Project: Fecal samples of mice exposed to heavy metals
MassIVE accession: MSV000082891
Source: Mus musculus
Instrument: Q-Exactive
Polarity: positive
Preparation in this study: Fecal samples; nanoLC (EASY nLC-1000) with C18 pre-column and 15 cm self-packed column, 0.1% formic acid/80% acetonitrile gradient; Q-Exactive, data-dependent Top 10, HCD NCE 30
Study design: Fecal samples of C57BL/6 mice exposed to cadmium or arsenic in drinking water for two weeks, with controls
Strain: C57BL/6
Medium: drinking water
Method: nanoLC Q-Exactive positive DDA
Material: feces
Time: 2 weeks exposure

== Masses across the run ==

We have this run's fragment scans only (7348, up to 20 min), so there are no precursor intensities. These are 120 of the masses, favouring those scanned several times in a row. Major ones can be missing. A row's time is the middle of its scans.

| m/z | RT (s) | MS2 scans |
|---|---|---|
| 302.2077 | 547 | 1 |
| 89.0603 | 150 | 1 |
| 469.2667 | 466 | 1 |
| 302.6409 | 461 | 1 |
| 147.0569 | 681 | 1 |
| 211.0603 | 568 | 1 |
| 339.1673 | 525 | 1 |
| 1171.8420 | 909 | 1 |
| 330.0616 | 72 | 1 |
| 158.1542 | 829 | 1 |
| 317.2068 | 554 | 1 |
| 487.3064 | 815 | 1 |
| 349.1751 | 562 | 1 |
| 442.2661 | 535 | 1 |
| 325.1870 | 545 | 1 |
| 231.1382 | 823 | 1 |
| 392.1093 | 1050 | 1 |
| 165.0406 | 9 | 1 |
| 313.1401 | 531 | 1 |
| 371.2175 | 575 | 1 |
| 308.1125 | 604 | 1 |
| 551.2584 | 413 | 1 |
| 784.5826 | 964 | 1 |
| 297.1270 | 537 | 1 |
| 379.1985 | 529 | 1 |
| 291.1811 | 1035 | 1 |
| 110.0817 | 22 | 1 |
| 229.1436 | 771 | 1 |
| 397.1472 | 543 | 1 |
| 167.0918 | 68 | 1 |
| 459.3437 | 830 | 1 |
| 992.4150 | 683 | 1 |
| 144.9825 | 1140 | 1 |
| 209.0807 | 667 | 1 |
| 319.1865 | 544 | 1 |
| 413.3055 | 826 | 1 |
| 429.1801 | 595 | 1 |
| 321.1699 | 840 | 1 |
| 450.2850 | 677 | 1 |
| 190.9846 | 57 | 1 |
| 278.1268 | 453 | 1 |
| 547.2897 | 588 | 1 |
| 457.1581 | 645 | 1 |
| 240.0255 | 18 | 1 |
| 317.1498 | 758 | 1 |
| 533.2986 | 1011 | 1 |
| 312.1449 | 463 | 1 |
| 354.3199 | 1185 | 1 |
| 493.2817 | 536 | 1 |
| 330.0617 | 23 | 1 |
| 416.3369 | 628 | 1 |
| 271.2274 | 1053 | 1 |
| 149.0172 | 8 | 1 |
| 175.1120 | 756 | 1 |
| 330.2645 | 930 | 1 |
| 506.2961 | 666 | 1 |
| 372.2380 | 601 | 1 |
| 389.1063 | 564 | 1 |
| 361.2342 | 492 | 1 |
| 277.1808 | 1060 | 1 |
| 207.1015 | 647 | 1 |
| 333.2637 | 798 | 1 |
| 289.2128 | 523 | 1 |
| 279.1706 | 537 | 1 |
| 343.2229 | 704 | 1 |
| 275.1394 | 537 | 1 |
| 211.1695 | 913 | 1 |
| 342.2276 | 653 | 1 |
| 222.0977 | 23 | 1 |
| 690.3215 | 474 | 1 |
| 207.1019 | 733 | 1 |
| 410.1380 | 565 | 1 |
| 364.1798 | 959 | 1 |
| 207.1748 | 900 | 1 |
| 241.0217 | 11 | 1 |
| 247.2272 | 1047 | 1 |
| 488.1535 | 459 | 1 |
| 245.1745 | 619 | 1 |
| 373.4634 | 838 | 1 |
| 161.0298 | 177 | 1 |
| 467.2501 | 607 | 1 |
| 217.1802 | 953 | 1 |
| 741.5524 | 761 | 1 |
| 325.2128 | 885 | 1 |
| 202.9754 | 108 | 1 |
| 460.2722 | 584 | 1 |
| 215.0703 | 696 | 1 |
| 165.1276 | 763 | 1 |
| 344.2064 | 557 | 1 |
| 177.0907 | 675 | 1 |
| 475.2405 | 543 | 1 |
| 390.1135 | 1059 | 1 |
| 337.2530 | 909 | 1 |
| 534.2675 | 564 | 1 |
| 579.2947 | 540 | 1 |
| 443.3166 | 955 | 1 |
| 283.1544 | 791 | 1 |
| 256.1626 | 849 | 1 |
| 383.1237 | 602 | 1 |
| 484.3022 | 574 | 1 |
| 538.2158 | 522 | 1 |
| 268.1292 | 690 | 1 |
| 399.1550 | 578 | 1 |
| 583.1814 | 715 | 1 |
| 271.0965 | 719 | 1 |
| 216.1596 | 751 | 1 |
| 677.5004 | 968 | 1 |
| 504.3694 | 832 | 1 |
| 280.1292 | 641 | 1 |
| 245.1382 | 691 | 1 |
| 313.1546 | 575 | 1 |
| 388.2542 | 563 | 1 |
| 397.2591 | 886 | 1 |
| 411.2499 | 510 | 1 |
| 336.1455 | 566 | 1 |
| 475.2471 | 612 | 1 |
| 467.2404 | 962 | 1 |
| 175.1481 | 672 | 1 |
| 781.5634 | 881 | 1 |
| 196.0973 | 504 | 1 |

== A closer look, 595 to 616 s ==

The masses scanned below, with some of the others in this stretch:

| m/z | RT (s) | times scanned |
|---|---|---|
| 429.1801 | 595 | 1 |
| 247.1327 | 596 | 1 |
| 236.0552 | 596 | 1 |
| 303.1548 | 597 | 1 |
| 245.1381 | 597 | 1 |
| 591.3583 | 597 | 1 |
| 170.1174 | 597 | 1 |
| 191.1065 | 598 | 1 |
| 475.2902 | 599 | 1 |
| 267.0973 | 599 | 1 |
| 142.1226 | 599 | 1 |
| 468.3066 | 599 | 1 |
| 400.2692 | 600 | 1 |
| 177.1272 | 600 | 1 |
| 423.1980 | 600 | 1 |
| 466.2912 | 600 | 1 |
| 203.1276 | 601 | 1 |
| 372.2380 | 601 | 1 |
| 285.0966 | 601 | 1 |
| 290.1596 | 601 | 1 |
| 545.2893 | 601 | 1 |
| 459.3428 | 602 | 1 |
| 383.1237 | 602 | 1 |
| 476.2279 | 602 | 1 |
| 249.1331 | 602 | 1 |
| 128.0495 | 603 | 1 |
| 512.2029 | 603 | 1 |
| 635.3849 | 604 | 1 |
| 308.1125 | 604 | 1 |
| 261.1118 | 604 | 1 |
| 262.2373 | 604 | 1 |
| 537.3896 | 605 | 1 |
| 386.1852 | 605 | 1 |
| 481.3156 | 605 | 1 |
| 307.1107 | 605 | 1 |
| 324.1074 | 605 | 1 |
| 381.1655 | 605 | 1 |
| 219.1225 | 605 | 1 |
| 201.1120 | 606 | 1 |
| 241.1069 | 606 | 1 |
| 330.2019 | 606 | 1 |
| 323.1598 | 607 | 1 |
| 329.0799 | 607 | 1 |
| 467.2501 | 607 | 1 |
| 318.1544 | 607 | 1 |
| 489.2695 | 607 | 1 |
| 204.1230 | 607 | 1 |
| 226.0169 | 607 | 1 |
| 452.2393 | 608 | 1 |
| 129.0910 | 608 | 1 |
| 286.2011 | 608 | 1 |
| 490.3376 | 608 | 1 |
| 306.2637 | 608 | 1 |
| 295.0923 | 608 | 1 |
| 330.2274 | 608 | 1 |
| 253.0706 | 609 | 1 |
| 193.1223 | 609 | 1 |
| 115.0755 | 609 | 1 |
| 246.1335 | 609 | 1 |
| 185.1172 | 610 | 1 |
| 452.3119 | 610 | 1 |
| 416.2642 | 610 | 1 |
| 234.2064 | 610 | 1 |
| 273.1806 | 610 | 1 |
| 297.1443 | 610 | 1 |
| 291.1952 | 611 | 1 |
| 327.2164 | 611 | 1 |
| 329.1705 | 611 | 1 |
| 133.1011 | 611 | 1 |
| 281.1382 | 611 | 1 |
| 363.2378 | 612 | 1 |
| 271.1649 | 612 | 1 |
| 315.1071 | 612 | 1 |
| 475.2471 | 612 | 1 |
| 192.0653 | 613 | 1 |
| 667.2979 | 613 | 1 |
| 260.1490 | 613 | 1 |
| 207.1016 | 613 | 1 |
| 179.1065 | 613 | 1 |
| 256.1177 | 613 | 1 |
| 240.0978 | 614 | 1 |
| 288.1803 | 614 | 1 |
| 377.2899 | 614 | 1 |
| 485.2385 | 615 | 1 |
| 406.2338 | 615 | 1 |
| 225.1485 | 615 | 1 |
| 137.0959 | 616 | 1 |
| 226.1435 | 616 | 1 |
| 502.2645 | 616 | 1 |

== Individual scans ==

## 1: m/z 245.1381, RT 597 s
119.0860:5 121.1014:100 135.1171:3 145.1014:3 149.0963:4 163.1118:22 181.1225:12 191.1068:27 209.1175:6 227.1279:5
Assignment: C12H21O5+; most likely C12H20O5 as [M+H]+. No structure assigned.
Assigned peaks:
  227.1279: C12H19O4+ (H2O lost)
  209.1175: C12H17O3+ (2 H2O lost)
  191.1068: C12H15O2+ (3 H2O lost)
  181.1225: C11H17O2+ (CH2O2 + H2O lost)
  163.1118: C11H15O+
  149.0963: C10H13O+
  121.1014: C9H13+ (C3H8O5 lost)
  119.0860: C9H11+

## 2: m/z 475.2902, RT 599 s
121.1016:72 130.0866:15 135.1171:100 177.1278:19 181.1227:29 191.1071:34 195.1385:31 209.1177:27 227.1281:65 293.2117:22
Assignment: By mass alone: 135.1171 C10H15+, 121.1016 C9H13+. No confident formula. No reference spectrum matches.

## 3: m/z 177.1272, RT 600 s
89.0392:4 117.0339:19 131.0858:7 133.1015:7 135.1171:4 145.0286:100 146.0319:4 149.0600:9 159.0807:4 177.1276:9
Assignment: Composition C12H17O+; not identified further. Some main peaks are unassigned, so the spectrum may be mixed.

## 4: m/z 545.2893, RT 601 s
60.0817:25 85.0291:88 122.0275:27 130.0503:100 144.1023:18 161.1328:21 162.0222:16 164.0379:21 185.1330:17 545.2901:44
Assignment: By mass alone: 161.1328 C12H17+, 130.0503 C5H8NO3+, 85.0291 C4H5O2+, 60.0817 C3H10N+. Commonly read as 85.0291 (the acylcarnitine marker), though other structures fit. Candidate ion formulas, none certain: C26H45N2O8S+ 0.16. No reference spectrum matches.

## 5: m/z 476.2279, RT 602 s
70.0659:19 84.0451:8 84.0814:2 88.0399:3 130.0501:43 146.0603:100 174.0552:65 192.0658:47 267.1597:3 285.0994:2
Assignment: Candidate ion formulas, none certain: C25H34NO8+ 0.65. Under C25H34NO8+: fragment formulas: 192.0658 C10H10NO3+, 174.0552 C10H8NO2+. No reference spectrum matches.

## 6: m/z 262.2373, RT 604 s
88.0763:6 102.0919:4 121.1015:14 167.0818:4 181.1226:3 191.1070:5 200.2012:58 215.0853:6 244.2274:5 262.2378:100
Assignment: [M+H]+ of C14H31NO3; a weak lead is 2-[2-(2-hydroxyethoxy)ethyl-octylamino]ethanol, CCCCCCCCN(CCO)CCOCCO or something close to it.
Assigned peaks:
  262.2378: precursor
  244.2274: C14H30NO2+ (H2O lost)
  200.2012: C12H26NO+ (C2H6O2 lost)
  121.1015: C9H13+
  102.0919: C5H12NO+ (C9H20O2 lost)
  88.0763: C4H10NO+ (C10H22O2 lost)
Structure candidates for C14H31NO3 [M+H]+, most likely first:
  2-[2-(2-hydroxyethoxy)ethyl-octylamino]ethanol, CCCCCCCCN(CCO)CCOCCO: 0.32
  none of these: 0.68

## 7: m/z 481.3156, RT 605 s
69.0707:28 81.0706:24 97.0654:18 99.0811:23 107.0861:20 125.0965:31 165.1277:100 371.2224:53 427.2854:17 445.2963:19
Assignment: [M+H]+ of C27H44O7; a weak lead is Ecdysterone, CC(C)(O)CCC(O)C(C)(O)C1CCC2(O)C3=CC(=O)C4CC(O)C(O)CC4(C)C3CCC12C or something close to it. Class: Steroids and steroid derivatives.
Assigned peaks:
  445.2963: C27H41O5+ (2 H2O lost)
  427.2854: C27H39O4+ (3 H2O lost)
  165.1277: C11H17O+
  125.0965: C8H13O+
  107.0861: C8H11+
  99.0811: C6H11O+
  97.0654: C6H9O+
  81.0706: C6H9+
  69.0707: C5H9+
Structure candidates for C27H44O7 [M+H]+, most likely first:
  Ecdysterone, CC(C)(O)CCC(O)C(C)(O)C1CCC2(O)C3=CC(=O)C4CC(O)C(O)CC4(C)C3CCC12C: 0.37
  CC(C)(O)CCC(O)C(C)(O)C1CCC(=O)C23CC(=O)C4CC(O)C(O)CC4(C)C2CCC13C: 0.03
  none of these: 0.60

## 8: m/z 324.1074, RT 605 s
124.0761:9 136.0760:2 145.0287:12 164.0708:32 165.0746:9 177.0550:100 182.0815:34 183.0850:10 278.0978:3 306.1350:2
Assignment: C15H18NO7+; most likely C15H17NO7 as [M+H]+. No structure assigned.
Assigned peaks:
  182.0815: C9H12NO3+ (C6H6O4 lost)
  177.0550: C10H9O3+ (C5H9NO4 lost)
  164.0708: C9H10NO2+ (C6H8O5 lost)
  145.0287: C9H5O2+ (C6H13NO5 lost)
  124.0761: C7H10NO+
Structure candidates for C15H17NO7 [M+H]+, most likely first:
  COc1cc(C=CC(=O)NC(CCC(=O)O)C(=O)O)ccc1O: 0.44
  none of these: 0.56

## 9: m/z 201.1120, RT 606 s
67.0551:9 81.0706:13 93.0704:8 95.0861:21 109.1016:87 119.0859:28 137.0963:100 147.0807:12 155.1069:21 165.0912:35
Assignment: Level 3: related to the [M+H]+ ion of Azelaic acid, O=C(O)CCCCCCCC(=O)O, with +C (+12.0000 Da). Ion C10H17O4+, neutral C10H16O4. The formula is firmer than the structure.
Assigned peaks:
  165.0912: C10H13O2+ (2 H2O lost)
  155.1069: C9H15O2+ (CH2O2 lost)
  147.0807: C10H11O+ (3 H2O lost)
  137.0963: C9H13O+ (CH2O2 + H2O lost)
  119.0859: C9H11+
  109.1016: C8H13+ (C2H4O4 lost)
  95.0861: C7H11+ (C3H6O4 lost)
  93.0704: C7H9+ (C3H8O4 lost)
  81.0706: C6H9+ (C4H8O4 lost)
  67.0551: C5H7+ (C5H10O4 lost)

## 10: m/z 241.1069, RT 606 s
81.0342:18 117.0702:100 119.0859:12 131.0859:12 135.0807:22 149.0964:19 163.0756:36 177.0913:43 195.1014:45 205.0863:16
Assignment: C12H17O5+; most likely C12H16O5 as [M+H]+. No structure assigned.
Assigned peaks:
  205.0863: C12H13O3+ (2 H2O lost)
  195.1014: C11H15O3+ (CH2O2 lost)
  177.0913: C11H13O2+ (CH2O2 + H2O lost)
  163.0756: C10H11O2+ (C2H6O3 lost)
  149.0964: C10H13O+ (C2H4O4 lost)
  135.0807: C9H11O+ (C3H6O4 lost)
  131.0859: C10H11+ (C2H6O5 lost)
  119.0859: C9H11+ (C3H6O5 lost)
  117.0702: C9H9+ (C3H8O5 lost)
  81.0342: C5H5O+ (C7H12O4 lost)

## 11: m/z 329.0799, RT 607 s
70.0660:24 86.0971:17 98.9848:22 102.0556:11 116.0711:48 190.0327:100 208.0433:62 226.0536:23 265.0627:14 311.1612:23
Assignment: By mass alone: 116.0711 C5H10NO2+, 102.0556 C4H8NO2+, 86.0971 C5H12N+, 70.0660 C4H8N+. Commonly read as 86.0971 (leucine or isoleucine immonium), 70.0660 (proline immonium), though other structures fit. No confident formula. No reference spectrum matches.

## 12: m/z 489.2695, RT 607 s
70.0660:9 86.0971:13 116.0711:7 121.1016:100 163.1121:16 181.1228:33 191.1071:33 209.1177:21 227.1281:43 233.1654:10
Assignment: By mass alone: 121.1016 C9H13+, 116.0711 C5H10NO2+, 86.0971 C5H12N+, 70.0660 C4H8N+. No confident formula. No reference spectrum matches.

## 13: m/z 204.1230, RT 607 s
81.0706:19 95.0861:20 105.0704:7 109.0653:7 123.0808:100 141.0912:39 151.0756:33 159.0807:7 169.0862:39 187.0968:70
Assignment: Composition C9H18NO4+; not identified further.
Assigned peaks:
  187.0968: C9H15O4+ (NH3 lost)
  169.0862: C9H13O3+ (H2O + NH3 lost)
  151.0756: C9H11O2+ (2 H2O + NH3 lost)
  141.0912: C8H13O2+ (CH5NO2 lost)
  123.0808: C8H11O+
  109.0653: C7H9O+
  105.0704: C8H9+
  95.0861: C7H11+ (C2H7NO4 lost)
  81.0706: C6H9+ (C3H9NO4 lost)

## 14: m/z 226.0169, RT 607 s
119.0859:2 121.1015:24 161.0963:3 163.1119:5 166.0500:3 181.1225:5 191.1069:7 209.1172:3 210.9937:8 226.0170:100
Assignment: No confident formula. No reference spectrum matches.

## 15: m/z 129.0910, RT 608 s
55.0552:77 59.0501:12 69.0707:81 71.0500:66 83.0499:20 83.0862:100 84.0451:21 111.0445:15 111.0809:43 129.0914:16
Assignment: C7H13O2+; most likely C7H12O2 as [M+H]+. No structure assigned.
Assigned peaks:
  129.0914: precursor
  111.0809: C7H11O+ (H2O lost)
  83.0862: C6H11+ (CH2O2 lost)
  83.0499: C5H7O+ (C2H6O lost)
  71.0500: C4H7O+ (C3H6O lost)
  69.0707: C5H9+ (C2H4O2 lost)
  59.0501: C3H7O+ (C4H6O lost)
  55.0552: C4H7+ (C3H6O2 lost)

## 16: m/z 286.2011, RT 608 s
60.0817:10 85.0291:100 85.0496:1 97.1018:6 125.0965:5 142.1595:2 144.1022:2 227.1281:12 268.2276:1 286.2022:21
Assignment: Composition C15H28NO4+; not identified further. Class: Fatty Acyls.
Assigned peaks:
  286.2022: precursor
  227.1281: C12H19O4+ (C3H9N lost)
  125.0965: C8H13O+ (C7H15NO3 lost)
  97.1018: C7H13+ (C8H15NO4 lost)
  85.0291: C4H5O2+
  60.0817: C3H10N+

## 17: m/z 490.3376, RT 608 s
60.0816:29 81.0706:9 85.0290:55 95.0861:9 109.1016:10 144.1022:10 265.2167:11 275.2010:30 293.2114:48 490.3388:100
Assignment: Tentatively the lipid CAR 18:1;O4 (C25H47NO8, [M+H]+).
Assigned peaks:
  490.3388: precursor
  265.2167: C17H29O2+
  144.1022: C7H14NO2+
  109.1016: C8H13+
  95.0861: C7H11+
  85.0290: C4H5O2+
  81.0706: C6H9+
  60.0816: C3H10N+

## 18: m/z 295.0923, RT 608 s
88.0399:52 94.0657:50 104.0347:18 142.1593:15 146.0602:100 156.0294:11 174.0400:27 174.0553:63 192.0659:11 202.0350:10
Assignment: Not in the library, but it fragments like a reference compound (CC(=O)NC(CC(=O)c1ccccc1N)C(=O)O) offset by +43.9898 = +CO2. Likely C13H14N2O6, observed as [M+H]+. Likely change: a carboxyl group added. The formula is firmer than the structure.
Assigned peaks:
  202.0350: C7H8NO6+ (C6H7N lost)
  192.0659: C10H10NO3+ (C3H5NO3 lost)
  174.0553: C10H8NO2+ (C3H7NO4 lost)
  174.0400: C6H8NO5+ (C7H7NO lost)
  146.0602: C9H8NO+ (C4H7NO5 lost)
  104.0347: C3H6NO3+ (C10H9NO3 lost)
  94.0657: C6H8N+
  88.0399: C3H6NO2+

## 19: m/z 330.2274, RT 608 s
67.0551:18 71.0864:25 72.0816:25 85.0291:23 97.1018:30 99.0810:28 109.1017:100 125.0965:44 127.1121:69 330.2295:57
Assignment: Best ion formula, uncertain: C17H32NO5+.
Assigned peaks:
  330.2295: precursor
  127.1121: C8H15O+
  125.0965: C8H13O+
  109.1017: C8H13+
  99.0810: C6H11O+
  97.1018: C7H13+
  85.0291: C4H5O2+
  72.0816: C4H10N+
  71.0864: C5H11+
  67.0551: C5H7+

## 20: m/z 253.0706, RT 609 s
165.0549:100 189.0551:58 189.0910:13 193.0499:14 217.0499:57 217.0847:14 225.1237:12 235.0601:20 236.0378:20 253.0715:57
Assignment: Composition C12H13O6+; not identified further.
Assigned peaks:
  253.0715: precursor
  235.0601: C12H11O5+ (H2O lost)
  217.0499: C12H9O4+ (2 H2O lost)
  193.0499: C10H9O4+ (C2H4O2 lost)
  189.0551: C11H9O3+ (CH2O2 + H2O lost)
  165.0549: C9H9O3+ (C3H4O3 lost)

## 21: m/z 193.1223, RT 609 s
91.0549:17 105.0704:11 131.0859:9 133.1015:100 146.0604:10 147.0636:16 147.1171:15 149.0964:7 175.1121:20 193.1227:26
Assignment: Composition C12H17O2+; not identified further.
Assigned peaks:
  193.1227: precursor
  175.1121: C12H15O+ (H2O lost)
  149.0964: C10H13O+ (C2H4O lost)
  147.1171: C11H15+ (CH2O2 lost)
  133.1015: C10H13+ (C2H4O2 lost)
  131.0859: C10H11+ (C2H6O2 lost)
  105.0704: C8H9+ (C4H8O2 lost)
  91.0549: C7H7+ (C5H10O2 lost)

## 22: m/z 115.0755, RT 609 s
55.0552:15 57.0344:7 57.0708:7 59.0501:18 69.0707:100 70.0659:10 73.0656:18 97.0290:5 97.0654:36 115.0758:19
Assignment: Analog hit: Mevalolactone | CC1(O)CCOC(=O)C1 | [M+H]+ | delta -15.9949 | -O. So [M+H]+ of C6H10O2. Reads as one oxygen fewer (a deoxy form). The scaffold is a hypothesis.
Assigned peaks:
  115.0758: precursor
  97.0654: C6H9O+ (H2O lost)
  73.0656: C4H9O+ (C2H2O lost)
  69.0707: C5H9+ (CH2O2 lost)
  59.0501: C3H7O+ (C3H4O lost)
  57.0708: C4H9+ (C2H2O2 lost)
  55.0552: C4H7+ (C2H4O2 lost)

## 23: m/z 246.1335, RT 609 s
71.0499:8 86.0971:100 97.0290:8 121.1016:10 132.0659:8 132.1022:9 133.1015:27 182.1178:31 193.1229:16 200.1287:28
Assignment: C11H20NO5+; most likely C11H19NO5 as [M+H]+. No structure assigned. Class: Carboxylic acids and derivatives.
Assigned peaks:
  200.1287: C10H18NO3+ (CH2O2 lost)
  182.1178: C10H16NO2+ (CH2O2 + H2O lost)
  133.1015: C10H13+
  132.1022: C6H14NO2+ (C5H6O3 lost)
  132.0659: C5H10NO3+ (C6H10O2 lost)
  121.1016: C9H13+ (C2H7NO5 lost)
  97.0290: C5H5O2+ (C6H15NO3 lost)
  86.0971: C5H12N+ (C6H8O5 lost)
  71.0499: C4H7O+ (C7H13NO4 lost)

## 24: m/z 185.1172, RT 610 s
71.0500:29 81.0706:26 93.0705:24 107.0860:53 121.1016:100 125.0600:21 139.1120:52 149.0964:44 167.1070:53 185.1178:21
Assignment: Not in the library, but it fragments like Loliolide (CC1(C)CC(O)CC2(C)OC(=O)C=C12) offset by -12.0000 = -C. Ion C10H17O3+, neutral C10H16O3. The scaffold is a hypothesis.
Assigned peaks:
  185.1178: precursor
  167.1070: C10H15O2+ (H2O lost)
  149.0964: C10H13O+ (2 H2O lost)
  139.1120: C9H15O+ (CH2O2 lost)
  125.0600: C7H9O2+ (C3H8O lost)
  121.1016: C9H13+ (CH2O2 + H2O lost)
  107.0860: C8H11+ (C2H6O3 lost)
  93.0705: C7H9+ (C3H8O3 lost)
  81.0706: C6H9+ (C4H8O3 lost)
  71.0500: C4H7O+ (C6H10O2 lost)

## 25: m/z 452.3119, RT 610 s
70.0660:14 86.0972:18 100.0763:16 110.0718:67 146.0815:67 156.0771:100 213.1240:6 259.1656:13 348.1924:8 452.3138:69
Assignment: C24H42N3O5+; most likely C24H41N3O5 as [M+H]+. No structure assigned.
Assigned peaks:
  452.3138: precursor
  259.1656: C12H23N2O4+ (C12H19NO lost)
  213.1240: C10H17N2O3+
  156.0771: C6H10N3O2+
  146.0815: C6H12NO3+
  110.0718: C5H8N3+
  100.0763: C5H10NO+
  86.0972: C5H12N+
  70.0660: C4H8N+

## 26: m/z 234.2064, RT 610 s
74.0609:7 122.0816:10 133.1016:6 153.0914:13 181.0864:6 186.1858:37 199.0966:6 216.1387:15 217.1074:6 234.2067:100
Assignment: Best ion formula, uncertain: C12H28NO3+.
Assigned peaks:
  234.2067: precursor
  186.1858: C11H24NO+ (CH4O2 lost)
  122.0816: C4H12NO3+ (C8H16 lost)
  74.0609: C3H8NO+ (C9H20O2 lost)

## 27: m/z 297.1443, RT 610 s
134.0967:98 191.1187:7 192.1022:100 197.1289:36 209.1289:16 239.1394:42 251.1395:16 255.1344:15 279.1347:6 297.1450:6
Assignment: C14H21N2O5+; most likely C14H20N2O5 as [M+H]+. No structure assigned. Class: Carboxylic acids and derivatives.
Assigned peaks:
  297.1450: precursor
  279.1347: C14H19N2O4+ (H2O lost)
  255.1344: C12H19N2O4+ (C2H2O lost)
  251.1395: C13H19N2O3+ (CH2O2 lost)
  239.1394: C12H19N2O3+ (C2H2O2 lost)
  209.1289: C11H17N2O2+ (C3H4O3 lost)
  197.1289: C10H17N2O2+ (C4H4O3 lost)
  192.1022: C11H14NO2+ (C3H7NO3 lost)
  191.1187: C11H15N2O+ (C3H6O4 lost)
  134.0967: C9H12N+ (C5H9NO5 lost)
Structure candidates for C14H20N2O5 [M+H]+, most likely first:
  CC(=O)NC(CCCCn1cccc1C(=O)CO)C(=O)O (in silico): 0.11
  CC(=O)NC(CCCCn1c(C=O)ccc1CO)C(=O)O (in silico): 0.03
  none of these: 0.86

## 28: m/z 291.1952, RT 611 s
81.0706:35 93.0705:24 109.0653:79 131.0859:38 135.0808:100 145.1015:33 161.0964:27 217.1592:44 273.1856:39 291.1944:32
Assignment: The ion is best explained as C18H27O3+.
Assigned peaks:
  291.1944: precursor
  273.1856: C18H25O2+ (H2O lost)
  217.1592: C15H21O+ (C3H6O2 lost)
  161.0964: C11H13O+ (C7H14O2 lost)
  145.1015: C11H13+ (C7H14O3 lost)
  135.0808: C9H11O+ (C9H16O2 lost)
  131.0859: C10H11+ (C8H16O3 lost)
  109.0653: C7H9O+ (C11H18O2 lost)
  93.0705: C7H9+ (C11H18O3 lost)
  81.0706: C6H9+

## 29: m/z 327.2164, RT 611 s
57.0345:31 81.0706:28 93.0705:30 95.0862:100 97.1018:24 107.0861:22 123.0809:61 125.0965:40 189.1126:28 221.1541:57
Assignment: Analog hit: FA 18:3;O2 | [M+H-H2O]+ | delta +34.0055 | +H2O2. That gives C18H31O5+. The scaffold is a hypothesis.
Assigned peaks:
  125.0965: C8H13O+
  123.0809: C8H11O+
  107.0861: C8H11+
  97.1018: C7H13+
  95.0862: C7H11+
  93.0705: C7H9+
  81.0706: C6H9+
  57.0345: C3H5O+

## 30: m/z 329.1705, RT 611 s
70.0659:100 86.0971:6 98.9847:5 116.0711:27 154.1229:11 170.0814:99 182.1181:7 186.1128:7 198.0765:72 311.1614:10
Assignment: C15H25N2O6+; most likely C15H24N2O6 as [M+H]+. No structure assigned. Class: Carboxylic acids and derivatives.
Assigned peaks:
  311.1614: C15H23N2O5+ (H2O lost)
  198.0765: C9H12NO4+ (C6H13NO2 lost)
  186.1128: C9H16NO3+ (C6H9NO3 lost)
  182.1181: C10H16NO2+ (C5H9NO4 lost)
  170.0814: C8H12NO3+ (C7H13NO3 lost)
  154.1229: C9H16NO+ (C6H9NO5 lost)
  116.0711: C5H10NO2+
  86.0971: C5H12N+
  70.0659: C4H8N+

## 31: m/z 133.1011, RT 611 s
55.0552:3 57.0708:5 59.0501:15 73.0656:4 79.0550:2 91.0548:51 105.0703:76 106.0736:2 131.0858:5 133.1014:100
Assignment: Composition C10H13+; not identified further.
Assigned peaks:
  133.1014: precursor
  105.0703: C8H9+ (C2H4 lost)
  91.0548: C7H7+ (C3H6 lost)
  57.0708: C4H9+ (C6H4 lost)
  55.0552: C4H7+ (C6H6 lost)

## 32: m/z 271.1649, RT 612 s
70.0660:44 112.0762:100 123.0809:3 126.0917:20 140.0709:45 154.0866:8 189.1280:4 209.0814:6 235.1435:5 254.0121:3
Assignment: C13H23N2O4+; most likely C13H22N2O4 as [M+H]+. No structure assigned. Class: Carboxylic acids and derivatives.
Assigned peaks:
  154.0866: C8H12NO2+ (C5H11NO2 lost)
  140.0709: C7H10NO2+ (C6H13NO2 lost)
  126.0917: C7H12NO+ (C6H11NO3 lost)
  112.0762: C6H10NO+ (C7H13NO3 lost)
  70.0660: C4H8N+

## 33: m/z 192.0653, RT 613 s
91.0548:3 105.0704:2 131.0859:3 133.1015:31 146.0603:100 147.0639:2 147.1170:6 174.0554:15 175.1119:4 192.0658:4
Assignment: C10H10NO3+; most likely C10H9NO3 as [M+H]+. No structure assigned.
Assigned peaks:
  192.0658: precursor
  174.0554: C10H8NO2+ (H2O lost)
  146.0603: C9H8NO+ (CH2O2 lost)
Structure candidates for C10H9NO3 [M+H]+, most likely first:
  5-hydroxyindole-3-acetic acid, O=C(O)Cc1c[nH]c2ccc(O)cc12: 0.43
  (2-oxo-2,3-dihydro-1H-indol-3-yl)acetic acid, O=C(O)CC1C(O)=Nc2ccccc21: 0.12
  none of these: 0.45

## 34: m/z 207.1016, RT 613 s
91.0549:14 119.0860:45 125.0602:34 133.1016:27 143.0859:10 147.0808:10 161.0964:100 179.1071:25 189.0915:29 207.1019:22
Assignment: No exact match. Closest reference: Terrecyclic Acid, C=C1C(=O)CC2C3CCC(C(=O)O)C12CC3(C)C ([M+H]+ 249.1485), shifted by -42.0470 (-C3H6). Formula C12H14O3, [M+H]+. The formula is firmer than the structure.
Assigned peaks:
  207.1019: precursor
  189.0915: C12H13O2+ (H2O lost)
  179.1071: C11H15O2+ (CO lost)
  161.0964: C11H13O+ (CH2O2 lost)
  147.0808: C10H11O+ (C2H4O2 lost)
  143.0859: C11H11+ (CH2O2 + H2O lost)
  133.1016: C10H13+ (C2H2O3 lost)
  119.0860: C9H11+ (C3H4O3 lost)
  91.0549: C7H7+ (C5H8O3 lost)

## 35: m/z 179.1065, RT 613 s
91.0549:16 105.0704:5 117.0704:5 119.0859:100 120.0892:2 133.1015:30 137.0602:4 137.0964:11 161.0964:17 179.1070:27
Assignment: Level 3: related to the [M+H-H2O]+ ion of 3-hydroxy-4,6-nonadienoic acid, CCC=CC=CC(O)CC(=O)O, with +C2H2 (+26.0157 Da). Ion formula C11H15O2+. Most simply C2H2 more (two carbons and a double bond), position undetermined. Treat the relationship as a lead only.
Assigned peaks:
  179.1070: precursor
  161.0964: C11H13O+ (H2O lost)
  137.0964: C9H13O+ (C2H2O lost)
  137.0602: C8H9O2+ (C3H6 lost)
  133.1015: C10H13+ (CH2O2 lost)
  119.0859: C9H11+ (C2H4O2 lost)
  117.0704: C9H9+ (C2H6O2 lost)
  105.0704: C8H9+ (C3H6O2 lost)
  91.0549: C7H7+ (C4H8O2 lost)

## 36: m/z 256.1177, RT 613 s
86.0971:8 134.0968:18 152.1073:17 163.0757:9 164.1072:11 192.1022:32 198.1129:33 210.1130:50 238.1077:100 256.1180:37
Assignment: Best ion formula, uncertain: C12H18NO5+.
Assigned peaks:
  256.1180: precursor
  238.1077: C12H16NO4+ (H2O lost)
  210.1130: C11H16NO3+ (CH2O2 lost)
  198.1129: C10H16NO3+ (C2H2O2 lost)
  192.1022: C11H14NO2+ (CH2O2 + H2O lost)
  164.1072: C10H14NO+ (C2H4O4 lost)
  163.0757: C10H11O2+ (C2H7NO3 lost)
  152.1073: C9H14NO+ (C3H4O4 lost)
  134.0968: C9H12N+ (C3H6O5 lost)
  86.0971: C5H12N+ (C7H6O5 lost)

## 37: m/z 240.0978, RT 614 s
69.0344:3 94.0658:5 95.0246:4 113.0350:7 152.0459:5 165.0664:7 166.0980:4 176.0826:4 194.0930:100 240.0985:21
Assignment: C10H14N3O4+; most likely C10H13N3O4 as [M+H]+. No structure assigned. Class: Carboxylic acids and derivatives.
Assigned peaks:
  240.0985: precursor
  194.0930: C9H12N3O2+ (CH2O2 lost)
  165.0664: C8H9N2O2+ (C2H5NO2 lost)
  152.0459: C6H6N3O2+ (C4H8O2 lost)
  113.0350: C4H5N2O2+ (C6H9NO2 lost)
  95.0246: C4H3N2O+ (C6H11NO3 lost)
  94.0658: C6H8N+ (C4H6N2O4 lost)

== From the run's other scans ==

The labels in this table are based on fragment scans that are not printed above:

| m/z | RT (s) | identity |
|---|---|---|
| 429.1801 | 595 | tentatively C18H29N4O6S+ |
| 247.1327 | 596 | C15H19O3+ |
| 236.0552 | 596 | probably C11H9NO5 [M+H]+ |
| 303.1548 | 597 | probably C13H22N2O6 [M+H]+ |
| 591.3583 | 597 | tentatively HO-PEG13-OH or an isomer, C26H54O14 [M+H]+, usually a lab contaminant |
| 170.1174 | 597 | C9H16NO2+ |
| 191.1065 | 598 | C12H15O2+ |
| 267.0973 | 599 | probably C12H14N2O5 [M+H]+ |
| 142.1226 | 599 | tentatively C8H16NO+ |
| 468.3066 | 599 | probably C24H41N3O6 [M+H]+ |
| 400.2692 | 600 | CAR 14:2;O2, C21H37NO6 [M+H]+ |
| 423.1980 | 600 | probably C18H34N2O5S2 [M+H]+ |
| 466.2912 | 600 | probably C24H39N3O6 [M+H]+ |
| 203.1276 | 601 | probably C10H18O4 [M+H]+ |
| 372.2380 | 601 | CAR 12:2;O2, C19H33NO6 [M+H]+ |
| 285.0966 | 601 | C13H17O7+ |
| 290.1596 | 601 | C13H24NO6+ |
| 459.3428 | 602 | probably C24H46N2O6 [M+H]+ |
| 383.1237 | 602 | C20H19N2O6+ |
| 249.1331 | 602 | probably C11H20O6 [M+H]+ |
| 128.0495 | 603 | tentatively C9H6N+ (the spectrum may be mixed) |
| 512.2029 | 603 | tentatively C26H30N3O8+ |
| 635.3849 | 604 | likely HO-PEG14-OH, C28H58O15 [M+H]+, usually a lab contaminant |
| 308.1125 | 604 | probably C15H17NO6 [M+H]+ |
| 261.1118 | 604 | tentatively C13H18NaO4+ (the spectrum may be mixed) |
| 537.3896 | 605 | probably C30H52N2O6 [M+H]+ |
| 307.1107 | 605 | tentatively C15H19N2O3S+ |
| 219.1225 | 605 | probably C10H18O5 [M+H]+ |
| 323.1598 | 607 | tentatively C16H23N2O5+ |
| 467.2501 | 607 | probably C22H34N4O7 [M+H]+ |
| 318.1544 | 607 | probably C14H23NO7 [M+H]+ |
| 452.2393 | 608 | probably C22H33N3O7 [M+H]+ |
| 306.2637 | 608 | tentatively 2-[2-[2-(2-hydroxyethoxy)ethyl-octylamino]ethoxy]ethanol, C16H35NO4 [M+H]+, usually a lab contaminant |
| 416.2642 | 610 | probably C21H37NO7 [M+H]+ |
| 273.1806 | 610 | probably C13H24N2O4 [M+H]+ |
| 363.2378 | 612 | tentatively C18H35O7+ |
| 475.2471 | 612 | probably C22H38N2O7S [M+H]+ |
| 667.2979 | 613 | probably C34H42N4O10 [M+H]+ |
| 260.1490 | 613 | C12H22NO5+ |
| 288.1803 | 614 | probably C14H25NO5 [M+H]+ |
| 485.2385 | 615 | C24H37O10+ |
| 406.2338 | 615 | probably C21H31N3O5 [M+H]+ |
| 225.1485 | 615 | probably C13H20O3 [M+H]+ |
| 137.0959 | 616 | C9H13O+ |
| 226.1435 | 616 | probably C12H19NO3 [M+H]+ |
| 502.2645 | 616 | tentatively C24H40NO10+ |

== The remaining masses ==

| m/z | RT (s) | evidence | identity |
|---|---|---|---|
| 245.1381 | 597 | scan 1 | probably C12H20O5 [M+H]+ |
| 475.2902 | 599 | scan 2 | unlabelled |
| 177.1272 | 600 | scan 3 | probably C12H17O+ (the spectrum may be mixed) |
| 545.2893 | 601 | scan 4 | unlabelled |
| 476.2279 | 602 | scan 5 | unlabelled |
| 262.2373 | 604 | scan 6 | tentatively 2-[2-(2-hydroxyethoxy)ethyl-octylamino]ethanol or an isomer, C14H31NO3 [M+H]+, usually a lab contaminant |
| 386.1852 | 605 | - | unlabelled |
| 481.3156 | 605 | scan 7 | tentatively Ecdysterone or an isomer, C27H44O7 [M+H]+ |
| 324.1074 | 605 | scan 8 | probably C15H17NO7 [M+H]+ |
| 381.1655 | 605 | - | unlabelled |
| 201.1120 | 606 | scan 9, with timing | probably [M+H-H2O]+ of the molecule that gives 219.1225 (C10H18O5) |
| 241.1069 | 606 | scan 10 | probably C12H16O5 [M+H]+ |
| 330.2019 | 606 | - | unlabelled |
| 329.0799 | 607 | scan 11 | unlabelled |
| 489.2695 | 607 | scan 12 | unlabelled |
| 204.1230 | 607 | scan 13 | C9H18NO4+ |
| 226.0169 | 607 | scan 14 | unlabelled |
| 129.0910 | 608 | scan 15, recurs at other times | probably C7H12O2 [M+H]+ (perhaps background, or a peak's tail) |
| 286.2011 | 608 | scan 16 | C15H28NO4+, in a PEG-type series, so probably a contaminant |
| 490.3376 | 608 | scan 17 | tentatively CAR 18:1;O4, C25H47NO8 [M+H]+ |
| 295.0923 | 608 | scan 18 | probably C13H14N2O6 [M+H]+ |
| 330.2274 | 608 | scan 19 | tentatively C17H32NO5+, in a PEG-type series, so probably a contaminant |
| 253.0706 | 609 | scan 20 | C12H13O6+ |
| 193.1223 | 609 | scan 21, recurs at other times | C12H17O2+ (perhaps background, or a peak's tail) |
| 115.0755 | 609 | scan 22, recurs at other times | probably C6H10O2 [M+H]+ (perhaps background, or a peak's tail) |
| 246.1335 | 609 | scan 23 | probably C11H19NO5 [M+H]+ |
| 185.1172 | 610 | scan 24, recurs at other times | C10H17O3+ (perhaps background, or a peak's tail) |
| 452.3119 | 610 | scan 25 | probably C24H41N3O5 [M+H]+ |
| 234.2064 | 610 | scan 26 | tentatively C12H28NO3+ |
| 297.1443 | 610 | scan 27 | probably C14H20N2O5 [M+H]+ |
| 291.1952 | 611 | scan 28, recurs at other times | C18H27O3+ (perhaps background, or a peak's tail) |
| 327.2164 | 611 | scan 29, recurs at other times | C18H31O5+ (perhaps background, or a peak's tail) |
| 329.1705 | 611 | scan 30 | probably C15H24N2O6 [M+H]+ |
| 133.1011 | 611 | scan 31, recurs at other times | C10H13+ (perhaps background, or a peak's tail) |
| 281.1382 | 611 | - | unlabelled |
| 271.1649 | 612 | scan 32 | probably C13H22N2O4 [M+H]+ |
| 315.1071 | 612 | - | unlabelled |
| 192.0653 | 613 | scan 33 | probably C10H9NO3 [M+H]+ |
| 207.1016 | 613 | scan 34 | probably C12H14O3 [M+H]+ |
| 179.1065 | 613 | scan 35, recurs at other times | C11H15O2+ (perhaps background, or a peak's tail) |
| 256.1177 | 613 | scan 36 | tentatively C12H18NO5+ |
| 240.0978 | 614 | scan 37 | probably C10H13N3O4 [M+H]+ |
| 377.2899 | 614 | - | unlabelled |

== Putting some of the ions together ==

- At 605 s, 2 masses probably come from one molecule, C10H18O5: 219.1225 [M+H]+ and 201.1120 [M+H-H2O]+.